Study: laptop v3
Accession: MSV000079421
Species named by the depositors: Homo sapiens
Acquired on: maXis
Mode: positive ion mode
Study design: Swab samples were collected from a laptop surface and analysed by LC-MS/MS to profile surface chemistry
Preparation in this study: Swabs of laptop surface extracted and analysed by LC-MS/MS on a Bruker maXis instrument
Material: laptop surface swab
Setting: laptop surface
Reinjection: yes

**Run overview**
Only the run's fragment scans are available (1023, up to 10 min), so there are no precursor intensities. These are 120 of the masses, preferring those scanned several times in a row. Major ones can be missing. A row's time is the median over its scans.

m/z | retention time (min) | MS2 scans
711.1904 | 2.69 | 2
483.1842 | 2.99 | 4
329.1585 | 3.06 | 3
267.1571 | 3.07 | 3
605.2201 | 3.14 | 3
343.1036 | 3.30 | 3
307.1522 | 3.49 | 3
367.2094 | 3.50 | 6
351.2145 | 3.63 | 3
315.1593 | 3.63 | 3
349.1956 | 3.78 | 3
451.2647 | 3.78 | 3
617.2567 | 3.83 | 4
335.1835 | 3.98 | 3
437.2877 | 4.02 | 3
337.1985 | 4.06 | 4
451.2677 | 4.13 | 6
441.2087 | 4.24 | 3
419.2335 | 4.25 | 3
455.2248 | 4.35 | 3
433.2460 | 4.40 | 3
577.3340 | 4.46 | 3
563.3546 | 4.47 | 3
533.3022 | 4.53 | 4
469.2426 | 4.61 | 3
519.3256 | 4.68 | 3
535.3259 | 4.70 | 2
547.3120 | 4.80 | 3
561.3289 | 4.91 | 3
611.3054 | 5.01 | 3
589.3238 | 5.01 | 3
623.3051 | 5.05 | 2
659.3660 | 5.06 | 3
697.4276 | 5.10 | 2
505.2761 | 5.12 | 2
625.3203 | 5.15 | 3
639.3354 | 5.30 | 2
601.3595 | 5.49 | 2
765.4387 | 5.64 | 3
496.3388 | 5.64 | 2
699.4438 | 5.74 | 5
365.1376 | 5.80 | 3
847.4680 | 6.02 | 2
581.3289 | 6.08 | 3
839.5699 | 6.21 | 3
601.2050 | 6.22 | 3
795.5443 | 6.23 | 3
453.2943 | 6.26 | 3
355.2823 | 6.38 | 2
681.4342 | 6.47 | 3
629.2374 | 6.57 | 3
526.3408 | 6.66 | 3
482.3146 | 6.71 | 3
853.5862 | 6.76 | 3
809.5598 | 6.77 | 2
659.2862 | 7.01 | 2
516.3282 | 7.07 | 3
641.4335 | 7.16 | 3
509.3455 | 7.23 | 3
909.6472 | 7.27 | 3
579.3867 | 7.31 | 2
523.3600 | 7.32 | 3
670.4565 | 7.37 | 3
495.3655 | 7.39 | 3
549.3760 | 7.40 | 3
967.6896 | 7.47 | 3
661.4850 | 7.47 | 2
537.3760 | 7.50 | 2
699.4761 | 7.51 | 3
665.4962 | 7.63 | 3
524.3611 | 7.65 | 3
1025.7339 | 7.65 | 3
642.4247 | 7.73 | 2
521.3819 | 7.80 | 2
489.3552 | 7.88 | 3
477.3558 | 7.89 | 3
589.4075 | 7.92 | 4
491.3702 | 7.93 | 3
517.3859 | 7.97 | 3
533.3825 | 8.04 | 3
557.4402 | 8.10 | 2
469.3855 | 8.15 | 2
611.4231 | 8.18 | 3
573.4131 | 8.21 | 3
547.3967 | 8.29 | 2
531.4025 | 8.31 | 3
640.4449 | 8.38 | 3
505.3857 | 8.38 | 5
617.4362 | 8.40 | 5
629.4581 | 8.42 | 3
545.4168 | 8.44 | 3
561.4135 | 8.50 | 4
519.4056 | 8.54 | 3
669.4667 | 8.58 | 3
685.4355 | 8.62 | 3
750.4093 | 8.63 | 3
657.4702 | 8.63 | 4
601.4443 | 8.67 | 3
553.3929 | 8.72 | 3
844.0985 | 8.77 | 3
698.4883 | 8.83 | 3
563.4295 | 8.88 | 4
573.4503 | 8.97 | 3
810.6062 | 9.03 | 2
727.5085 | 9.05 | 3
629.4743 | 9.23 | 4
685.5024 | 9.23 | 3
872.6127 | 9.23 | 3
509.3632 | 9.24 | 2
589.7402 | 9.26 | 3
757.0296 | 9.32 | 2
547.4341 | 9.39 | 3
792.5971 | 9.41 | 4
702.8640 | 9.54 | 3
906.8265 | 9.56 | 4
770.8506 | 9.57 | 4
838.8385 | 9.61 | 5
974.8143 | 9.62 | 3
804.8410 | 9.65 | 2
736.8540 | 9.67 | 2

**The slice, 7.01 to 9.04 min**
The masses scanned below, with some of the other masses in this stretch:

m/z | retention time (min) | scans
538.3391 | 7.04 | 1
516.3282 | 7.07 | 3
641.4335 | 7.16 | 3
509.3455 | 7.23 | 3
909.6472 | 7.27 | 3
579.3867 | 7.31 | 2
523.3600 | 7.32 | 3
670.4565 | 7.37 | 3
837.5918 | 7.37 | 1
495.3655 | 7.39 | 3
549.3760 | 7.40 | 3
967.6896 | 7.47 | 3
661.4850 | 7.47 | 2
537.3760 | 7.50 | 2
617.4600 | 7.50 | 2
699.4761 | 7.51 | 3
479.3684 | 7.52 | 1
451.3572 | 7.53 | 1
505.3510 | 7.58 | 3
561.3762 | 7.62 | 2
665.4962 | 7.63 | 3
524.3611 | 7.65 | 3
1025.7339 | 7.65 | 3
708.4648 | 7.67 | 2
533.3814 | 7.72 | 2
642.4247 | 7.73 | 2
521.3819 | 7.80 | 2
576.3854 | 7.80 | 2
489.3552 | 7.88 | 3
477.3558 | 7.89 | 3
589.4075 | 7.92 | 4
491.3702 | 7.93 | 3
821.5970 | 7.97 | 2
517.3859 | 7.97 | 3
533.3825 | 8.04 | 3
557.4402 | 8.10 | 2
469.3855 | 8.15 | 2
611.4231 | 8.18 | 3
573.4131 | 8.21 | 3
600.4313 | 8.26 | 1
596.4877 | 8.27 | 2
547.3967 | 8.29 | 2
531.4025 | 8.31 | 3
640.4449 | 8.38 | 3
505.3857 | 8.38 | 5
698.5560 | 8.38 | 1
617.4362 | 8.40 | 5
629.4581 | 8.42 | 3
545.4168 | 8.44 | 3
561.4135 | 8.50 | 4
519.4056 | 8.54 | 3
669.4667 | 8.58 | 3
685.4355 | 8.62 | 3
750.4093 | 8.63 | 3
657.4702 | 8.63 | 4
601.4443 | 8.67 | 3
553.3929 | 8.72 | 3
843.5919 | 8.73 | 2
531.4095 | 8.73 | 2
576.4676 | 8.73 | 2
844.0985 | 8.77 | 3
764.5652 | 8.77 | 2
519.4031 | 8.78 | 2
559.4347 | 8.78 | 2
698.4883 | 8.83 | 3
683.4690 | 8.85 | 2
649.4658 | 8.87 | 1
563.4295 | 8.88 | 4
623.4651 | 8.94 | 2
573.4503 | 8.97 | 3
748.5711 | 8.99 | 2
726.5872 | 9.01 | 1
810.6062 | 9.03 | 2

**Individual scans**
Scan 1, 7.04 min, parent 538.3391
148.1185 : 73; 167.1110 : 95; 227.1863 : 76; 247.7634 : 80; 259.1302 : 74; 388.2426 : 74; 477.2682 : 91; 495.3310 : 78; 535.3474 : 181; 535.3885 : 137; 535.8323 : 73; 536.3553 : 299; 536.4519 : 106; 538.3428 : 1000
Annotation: Neutral losses: HNCO to 495.3310. No confident formula. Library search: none.

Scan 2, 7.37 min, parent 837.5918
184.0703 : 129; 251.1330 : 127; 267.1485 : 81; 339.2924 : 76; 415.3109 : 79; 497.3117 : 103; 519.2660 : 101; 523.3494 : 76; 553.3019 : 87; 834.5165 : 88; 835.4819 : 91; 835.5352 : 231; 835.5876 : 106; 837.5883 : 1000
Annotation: No confident formula. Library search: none.

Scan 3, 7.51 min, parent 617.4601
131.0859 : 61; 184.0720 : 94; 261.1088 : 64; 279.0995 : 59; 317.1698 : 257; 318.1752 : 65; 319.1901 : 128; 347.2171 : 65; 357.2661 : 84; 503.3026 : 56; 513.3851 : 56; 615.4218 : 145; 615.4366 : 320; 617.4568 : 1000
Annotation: Small ions: 131.0859 C10H11+. No confident formula. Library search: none.

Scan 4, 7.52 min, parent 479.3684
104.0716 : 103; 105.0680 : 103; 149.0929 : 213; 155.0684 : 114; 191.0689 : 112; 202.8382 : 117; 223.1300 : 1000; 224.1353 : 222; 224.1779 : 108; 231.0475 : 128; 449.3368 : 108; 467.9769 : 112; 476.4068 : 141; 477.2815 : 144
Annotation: No confident formula. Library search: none.

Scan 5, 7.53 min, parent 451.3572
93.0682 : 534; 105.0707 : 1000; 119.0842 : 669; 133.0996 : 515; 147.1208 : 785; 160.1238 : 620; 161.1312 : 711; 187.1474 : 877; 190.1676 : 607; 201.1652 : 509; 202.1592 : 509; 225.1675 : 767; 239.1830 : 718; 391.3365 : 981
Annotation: Ion formula C31H47O2+; adduct and structure open. Much of the strong signal is not assigned to this ion.

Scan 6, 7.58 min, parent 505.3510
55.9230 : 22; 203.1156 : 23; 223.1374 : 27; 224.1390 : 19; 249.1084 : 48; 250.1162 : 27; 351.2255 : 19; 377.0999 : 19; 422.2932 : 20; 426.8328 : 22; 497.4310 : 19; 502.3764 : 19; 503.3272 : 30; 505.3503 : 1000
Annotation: Tentative composition C30H49O6+. This scan alone may not settle the call.

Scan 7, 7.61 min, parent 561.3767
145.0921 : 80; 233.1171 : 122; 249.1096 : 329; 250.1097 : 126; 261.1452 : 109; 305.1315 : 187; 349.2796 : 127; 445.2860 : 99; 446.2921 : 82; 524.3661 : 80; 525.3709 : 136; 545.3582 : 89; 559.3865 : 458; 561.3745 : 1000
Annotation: No confident formula. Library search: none.

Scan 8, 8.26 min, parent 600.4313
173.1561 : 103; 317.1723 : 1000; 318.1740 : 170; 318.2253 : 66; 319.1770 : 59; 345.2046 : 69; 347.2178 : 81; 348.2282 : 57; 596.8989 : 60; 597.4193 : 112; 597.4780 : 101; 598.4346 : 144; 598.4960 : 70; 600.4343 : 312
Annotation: Tentative composition C35H60NaO6+. The selected precursor is its M+1 isotope peak.

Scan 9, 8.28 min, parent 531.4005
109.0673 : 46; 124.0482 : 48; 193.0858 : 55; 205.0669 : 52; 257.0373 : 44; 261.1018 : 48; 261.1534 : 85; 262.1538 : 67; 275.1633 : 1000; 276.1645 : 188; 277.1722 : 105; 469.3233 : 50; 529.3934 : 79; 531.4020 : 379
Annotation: Tentative composition C33H55O5+. This scan alone may not settle the call.
Fragment ions: m/z 531.4020 C33H55O5+ (precursor); m/z 275.1633 C17H23O3+; m/z 193.0858 C11H13O3+

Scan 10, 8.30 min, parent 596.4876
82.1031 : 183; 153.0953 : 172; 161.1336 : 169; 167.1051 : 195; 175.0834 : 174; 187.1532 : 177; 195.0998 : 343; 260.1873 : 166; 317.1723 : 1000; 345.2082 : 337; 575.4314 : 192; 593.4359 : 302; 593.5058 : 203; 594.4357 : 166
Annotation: No confident formula. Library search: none.

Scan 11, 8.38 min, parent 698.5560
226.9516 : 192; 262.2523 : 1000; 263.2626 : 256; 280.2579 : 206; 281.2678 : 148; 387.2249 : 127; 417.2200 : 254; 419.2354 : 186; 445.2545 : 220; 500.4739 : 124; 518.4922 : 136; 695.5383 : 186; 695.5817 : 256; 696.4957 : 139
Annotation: Likely the lipid HexCer 34:2;O2 (C40H75NO8, [M+H]+).

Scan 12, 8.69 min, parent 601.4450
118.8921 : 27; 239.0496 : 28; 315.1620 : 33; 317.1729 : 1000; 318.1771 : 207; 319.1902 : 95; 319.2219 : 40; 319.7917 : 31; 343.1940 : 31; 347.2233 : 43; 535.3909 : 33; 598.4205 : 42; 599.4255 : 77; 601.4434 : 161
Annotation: Tentative composition C37H61O6+. This scan alone may not settle the call.
Fragment ions: m/z 601.4434 C37H61O6+ (precursor); m/z 347.2233 C21H31O4+; m/z 319.1902 C19H27O4+; m/z 317.1729 C19H25O4+

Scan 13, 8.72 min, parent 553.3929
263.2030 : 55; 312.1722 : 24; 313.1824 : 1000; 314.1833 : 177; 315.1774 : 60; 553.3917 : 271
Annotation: Likely formula C30H58O5S ([M+Na]+, ion C30H58NaO5S+).
Candidates for C30H58O5S [M+Na]+, with the chance of each: Didodecyl 3,3'-sulphinylbispropionate, CCCCCCCCCCCCOC(=O)CC[S+]([O-])CCC(=O)OCCCCCCCCCCCC, p=0.37; not listed, p=0.63
Fragment ions: m/z 553.3917 C30H58NaO5S+ (precursor); m/z 263.2030 C14H31O2S+

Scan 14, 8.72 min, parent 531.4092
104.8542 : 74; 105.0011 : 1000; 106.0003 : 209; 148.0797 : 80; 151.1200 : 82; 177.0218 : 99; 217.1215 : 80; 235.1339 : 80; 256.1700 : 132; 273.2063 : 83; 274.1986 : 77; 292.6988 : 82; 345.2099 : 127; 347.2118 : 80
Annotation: Comes out with scan 13, and the two masses fit one molecule, C30H58O5S, as [M+Na]+ there and [M+H]+ here. The ion is then C30H59O5S+.
Candidates for C30H58O5S [M+H]+, with the chance of each: Didodecyl 3,3'-sulphinylbispropionate, CCCCCCCCCCCCOC(=O)CC[S+]([O-])CCC(=O)OCCCCCCCCCCCC, p=0.29; not listed, p=0.71
Fragment ions: m/z 345.2099 C18H33O4S+; m/z 273.2063 C15H29O4+; m/z 235.1339 C14H19O3+; m/z 217.1215 C14H17O2+; m/z 177.0218 C6H9O4S+; m/z 105.0011 C3H5O2S+

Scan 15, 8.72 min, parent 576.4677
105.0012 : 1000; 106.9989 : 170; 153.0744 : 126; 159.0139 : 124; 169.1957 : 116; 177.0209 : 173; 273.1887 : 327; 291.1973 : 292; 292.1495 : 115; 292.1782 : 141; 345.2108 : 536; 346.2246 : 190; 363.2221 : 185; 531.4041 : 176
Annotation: Tentative composition C32H66NO5S+.
Fragment ions: m/z 531.4041 C30H59O5S+ (C2H7N lost); m/z 363.2221 C18H35O5S+; m/z 291.1973 C15H31O3S+; m/z 273.1887 C15H29O2S+; m/z 169.1957 C12H25+; m/z 105.0012 C3H5O2S+

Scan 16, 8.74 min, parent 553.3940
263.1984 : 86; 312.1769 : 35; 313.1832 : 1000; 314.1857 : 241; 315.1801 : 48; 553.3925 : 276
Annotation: Tentative composition C30H58NaO5S+.
Candidates for C30H58O5S [M+Na]+, with the chance of each: Didodecyl 3,3'-sulphinylbispropionate, CCCCCCCCCCCCOC(=O)CC[S+]([O-])CCC(=O)OCCCCCCCCCCCC, p=0.35; not listed, p=0.65
Fragment ions: m/z 553.3925 C30H58NaO5S+ (precursor); m/z 313.1832 C17H29O3S+; m/z 263.1984 C15H28NaO2+

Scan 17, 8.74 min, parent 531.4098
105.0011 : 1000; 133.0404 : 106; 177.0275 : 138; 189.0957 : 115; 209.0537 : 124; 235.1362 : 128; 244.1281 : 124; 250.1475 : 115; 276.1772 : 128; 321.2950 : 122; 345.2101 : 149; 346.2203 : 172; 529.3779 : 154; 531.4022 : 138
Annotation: Elutes with scan 13, and the two masses fit one molecule, C30H58O5S, as [M+Na]+ there and [M+H]+ here. The ion is then C30H59O5S+.
Candidates for C30H58O5S [M+H]+, with the chance of each: Didodecyl 3,3'-sulphinylbispropionate, CCCCCCCCCCCCOC(=O)CC[S+]([O-])CCC(=O)OCCCCCCCCCCCC, p=0.24; not listed, p=0.76
Fragment ions: m/z 531.4022 C30H59O5S+ (precursor); m/z 345.2101 C18H33O4S+; m/z 244.1281 C16H20S+•; m/z 235.1362 C11H23O3S+; m/z 105.0011 C3H5O2S+

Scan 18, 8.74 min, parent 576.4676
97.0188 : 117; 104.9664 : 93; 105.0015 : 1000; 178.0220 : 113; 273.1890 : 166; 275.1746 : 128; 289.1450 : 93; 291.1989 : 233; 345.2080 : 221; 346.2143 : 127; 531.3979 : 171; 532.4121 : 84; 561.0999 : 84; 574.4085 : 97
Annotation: Tentative composition C32H66NO5S+. This spectrum alone may not be enough to confirm it.
Fragment ions: m/z 291.1989 C15H31O3S+; m/z 273.1890 C15H29O2S+; m/z 105.0015 C3H5O2S+

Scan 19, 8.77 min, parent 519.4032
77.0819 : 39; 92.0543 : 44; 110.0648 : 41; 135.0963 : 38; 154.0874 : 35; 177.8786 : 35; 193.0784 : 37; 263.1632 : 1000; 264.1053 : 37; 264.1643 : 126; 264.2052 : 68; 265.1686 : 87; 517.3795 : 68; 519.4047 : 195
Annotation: Tentative composition C32H55O5+. This scan alone may not settle the call.
Fragment ions: m/z 519.4047 C32H55O5+ (precursor); m/z 263.1632 C16H23O3+

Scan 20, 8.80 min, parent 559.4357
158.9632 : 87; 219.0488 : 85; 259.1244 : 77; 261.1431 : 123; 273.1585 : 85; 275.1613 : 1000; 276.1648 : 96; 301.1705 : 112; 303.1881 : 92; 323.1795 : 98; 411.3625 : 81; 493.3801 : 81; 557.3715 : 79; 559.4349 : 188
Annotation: Ion formula C35H59O5+; adduct and structure open. This scan alone may not settle the call. Much of the strong signal is not assigned to this ion.

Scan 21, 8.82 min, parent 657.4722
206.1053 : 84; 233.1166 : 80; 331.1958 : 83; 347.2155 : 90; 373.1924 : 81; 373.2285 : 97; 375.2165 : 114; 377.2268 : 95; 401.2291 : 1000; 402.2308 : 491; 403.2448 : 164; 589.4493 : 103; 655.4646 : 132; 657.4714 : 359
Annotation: Tentative composition C38H66NaO7+. This scan alone may not settle the call.
Fragment ions: m/z 657.4714 C38H66NaO7+ (precursor); m/z 589.4493 C36H61O6+ (C2H5NaO lost); m/z 403.2448 C22H36NaO5+; m/z 401.2291 C22H34NaO5+; m/z 233.1166 C14H17O3+

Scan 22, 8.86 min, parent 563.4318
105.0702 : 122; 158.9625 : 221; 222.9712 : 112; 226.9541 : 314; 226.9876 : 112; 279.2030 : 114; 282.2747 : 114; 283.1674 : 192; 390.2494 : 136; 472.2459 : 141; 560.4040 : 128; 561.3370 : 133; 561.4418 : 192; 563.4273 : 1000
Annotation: Small ions: 105.0702 C8H9+. No confident formula. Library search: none.

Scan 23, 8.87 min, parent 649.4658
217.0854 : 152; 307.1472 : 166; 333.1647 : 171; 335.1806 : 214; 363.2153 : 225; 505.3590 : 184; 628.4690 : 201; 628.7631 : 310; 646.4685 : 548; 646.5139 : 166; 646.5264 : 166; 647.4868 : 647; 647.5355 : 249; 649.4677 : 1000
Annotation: No confident formula. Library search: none.

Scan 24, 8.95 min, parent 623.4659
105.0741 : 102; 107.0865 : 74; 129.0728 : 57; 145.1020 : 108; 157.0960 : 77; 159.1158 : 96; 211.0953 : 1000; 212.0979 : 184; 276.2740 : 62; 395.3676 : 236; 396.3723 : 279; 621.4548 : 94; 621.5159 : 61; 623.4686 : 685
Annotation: Small ions: 145.1020 C11H13+, 107.0865 C8H11+. No confident formula. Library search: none.

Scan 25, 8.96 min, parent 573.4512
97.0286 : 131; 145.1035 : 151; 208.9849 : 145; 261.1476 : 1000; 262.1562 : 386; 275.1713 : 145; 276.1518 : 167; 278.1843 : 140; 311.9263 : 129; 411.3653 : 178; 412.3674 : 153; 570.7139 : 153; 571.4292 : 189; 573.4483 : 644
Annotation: Tentative composition C36H61O5+.

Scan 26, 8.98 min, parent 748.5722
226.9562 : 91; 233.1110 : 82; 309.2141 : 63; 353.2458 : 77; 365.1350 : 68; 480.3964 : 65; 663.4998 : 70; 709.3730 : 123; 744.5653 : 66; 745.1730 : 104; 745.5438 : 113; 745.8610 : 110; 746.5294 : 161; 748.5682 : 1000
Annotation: Tentative composition C44H78NO8+.

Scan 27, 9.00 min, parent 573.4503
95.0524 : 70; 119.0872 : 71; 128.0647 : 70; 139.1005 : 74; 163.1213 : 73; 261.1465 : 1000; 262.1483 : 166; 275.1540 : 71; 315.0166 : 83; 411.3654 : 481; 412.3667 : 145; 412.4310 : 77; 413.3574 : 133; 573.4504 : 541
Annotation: Tentative composition C36H61O5+. This scan alone may not settle the call.

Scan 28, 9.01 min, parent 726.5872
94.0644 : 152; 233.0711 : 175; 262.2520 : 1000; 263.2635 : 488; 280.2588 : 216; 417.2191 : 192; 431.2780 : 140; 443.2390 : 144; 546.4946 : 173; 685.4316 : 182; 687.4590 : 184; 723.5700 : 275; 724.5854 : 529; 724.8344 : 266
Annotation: Tentative composition C42H80NO8+. This scan alone may not settle the call. Much of the strong signal is not assigned to this ion.

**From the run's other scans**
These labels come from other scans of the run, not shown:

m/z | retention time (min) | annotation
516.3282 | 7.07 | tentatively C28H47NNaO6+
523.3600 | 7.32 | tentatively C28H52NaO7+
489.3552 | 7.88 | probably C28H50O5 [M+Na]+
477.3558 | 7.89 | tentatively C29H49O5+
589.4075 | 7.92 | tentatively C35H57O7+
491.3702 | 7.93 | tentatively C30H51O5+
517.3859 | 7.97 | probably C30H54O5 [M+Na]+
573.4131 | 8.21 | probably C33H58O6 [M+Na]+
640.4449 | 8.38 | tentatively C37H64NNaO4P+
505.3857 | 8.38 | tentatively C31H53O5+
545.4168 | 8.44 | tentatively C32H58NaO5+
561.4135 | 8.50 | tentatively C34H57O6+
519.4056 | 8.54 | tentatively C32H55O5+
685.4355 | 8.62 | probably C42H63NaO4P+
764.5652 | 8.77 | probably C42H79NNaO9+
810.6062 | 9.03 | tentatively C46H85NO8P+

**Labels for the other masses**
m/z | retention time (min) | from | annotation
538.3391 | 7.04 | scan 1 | not assigned
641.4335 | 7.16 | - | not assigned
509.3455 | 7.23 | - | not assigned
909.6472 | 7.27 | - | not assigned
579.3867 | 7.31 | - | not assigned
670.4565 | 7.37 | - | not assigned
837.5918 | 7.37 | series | probably a PEG-type polymer or detergent, in a series 44.026 Da apart in neutral mass
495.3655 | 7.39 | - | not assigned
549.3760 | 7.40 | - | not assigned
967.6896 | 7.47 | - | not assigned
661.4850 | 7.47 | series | probably a PEG-type polymer or detergent, in a series 44.026 Da apart in neutral mass
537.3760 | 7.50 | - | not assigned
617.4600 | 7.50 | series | probably a PEG-type polymer or detergent, in a series 44.026 Da apart in neutral mass
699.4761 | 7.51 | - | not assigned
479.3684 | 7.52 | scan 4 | not assigned
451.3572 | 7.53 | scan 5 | probably C31H47O2+ (the spectrum may be mixed)
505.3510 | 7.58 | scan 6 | tentatively C30H49O6+
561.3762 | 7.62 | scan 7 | not assigned
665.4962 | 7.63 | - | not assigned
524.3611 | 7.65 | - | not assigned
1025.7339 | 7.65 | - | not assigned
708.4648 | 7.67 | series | probably a PEG-type polymer or detergent, in a series 44.026 Da apart in neutral mass
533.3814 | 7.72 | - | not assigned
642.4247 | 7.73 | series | probably a PEG-type polymer or detergent, in a series 44.026 Da apart in neutral mass
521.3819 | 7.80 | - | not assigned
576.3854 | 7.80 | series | probably a PEG-type polymer or detergent, in a series 44.026 Da apart in neutral mass
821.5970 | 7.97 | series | probably a PEG-type polymer or detergent, in a series 44.026 Da apart in neutral mass
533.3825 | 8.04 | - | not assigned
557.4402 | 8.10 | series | probably a PEG-type polymer or detergent, in a series 44.026 Da apart in neutral mass
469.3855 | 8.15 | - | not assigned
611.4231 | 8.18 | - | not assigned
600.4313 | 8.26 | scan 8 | perhaps an isotope peak of C35H60NaO6+
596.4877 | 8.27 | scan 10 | not assigned
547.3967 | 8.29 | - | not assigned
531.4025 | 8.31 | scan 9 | tentatively C33H55O5+
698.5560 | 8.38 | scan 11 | likely HexCer 34:2;O2, C40H75NO8 [M+H]+
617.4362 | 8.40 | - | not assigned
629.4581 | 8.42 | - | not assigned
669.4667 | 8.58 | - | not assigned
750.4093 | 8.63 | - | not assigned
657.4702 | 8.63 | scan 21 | tentatively C38H66NaO7+
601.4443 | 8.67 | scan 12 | tentatively C37H61O6+
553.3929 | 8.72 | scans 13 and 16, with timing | probably [M+Na]+ of the molecule that gives 531.4095 (C30H58O5S)
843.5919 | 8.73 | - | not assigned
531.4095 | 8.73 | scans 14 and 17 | probably C30H58O5S [M+H]+
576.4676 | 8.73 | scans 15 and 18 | tentatively C32H66NO5S+
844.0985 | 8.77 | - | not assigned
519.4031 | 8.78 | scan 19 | tentatively C32H55O5+
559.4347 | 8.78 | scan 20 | probably C35H59O5+ (the spectrum may be mixed)
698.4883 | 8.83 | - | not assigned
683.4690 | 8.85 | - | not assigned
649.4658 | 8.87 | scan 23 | not assigned
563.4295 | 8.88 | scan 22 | not assigned
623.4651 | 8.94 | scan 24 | not assigned
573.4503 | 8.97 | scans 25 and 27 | tentatively C36H61O5+
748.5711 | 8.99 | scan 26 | tentatively C44H78NO8+
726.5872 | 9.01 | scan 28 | tentatively C42H80NO8+ (the spectrum may be mixed)

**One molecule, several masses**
- At 8.73 min, 2 masses probably come from one molecule, C30H58O5S: 531.4095 [M+H]+ and 553.3929 [M+Na]+.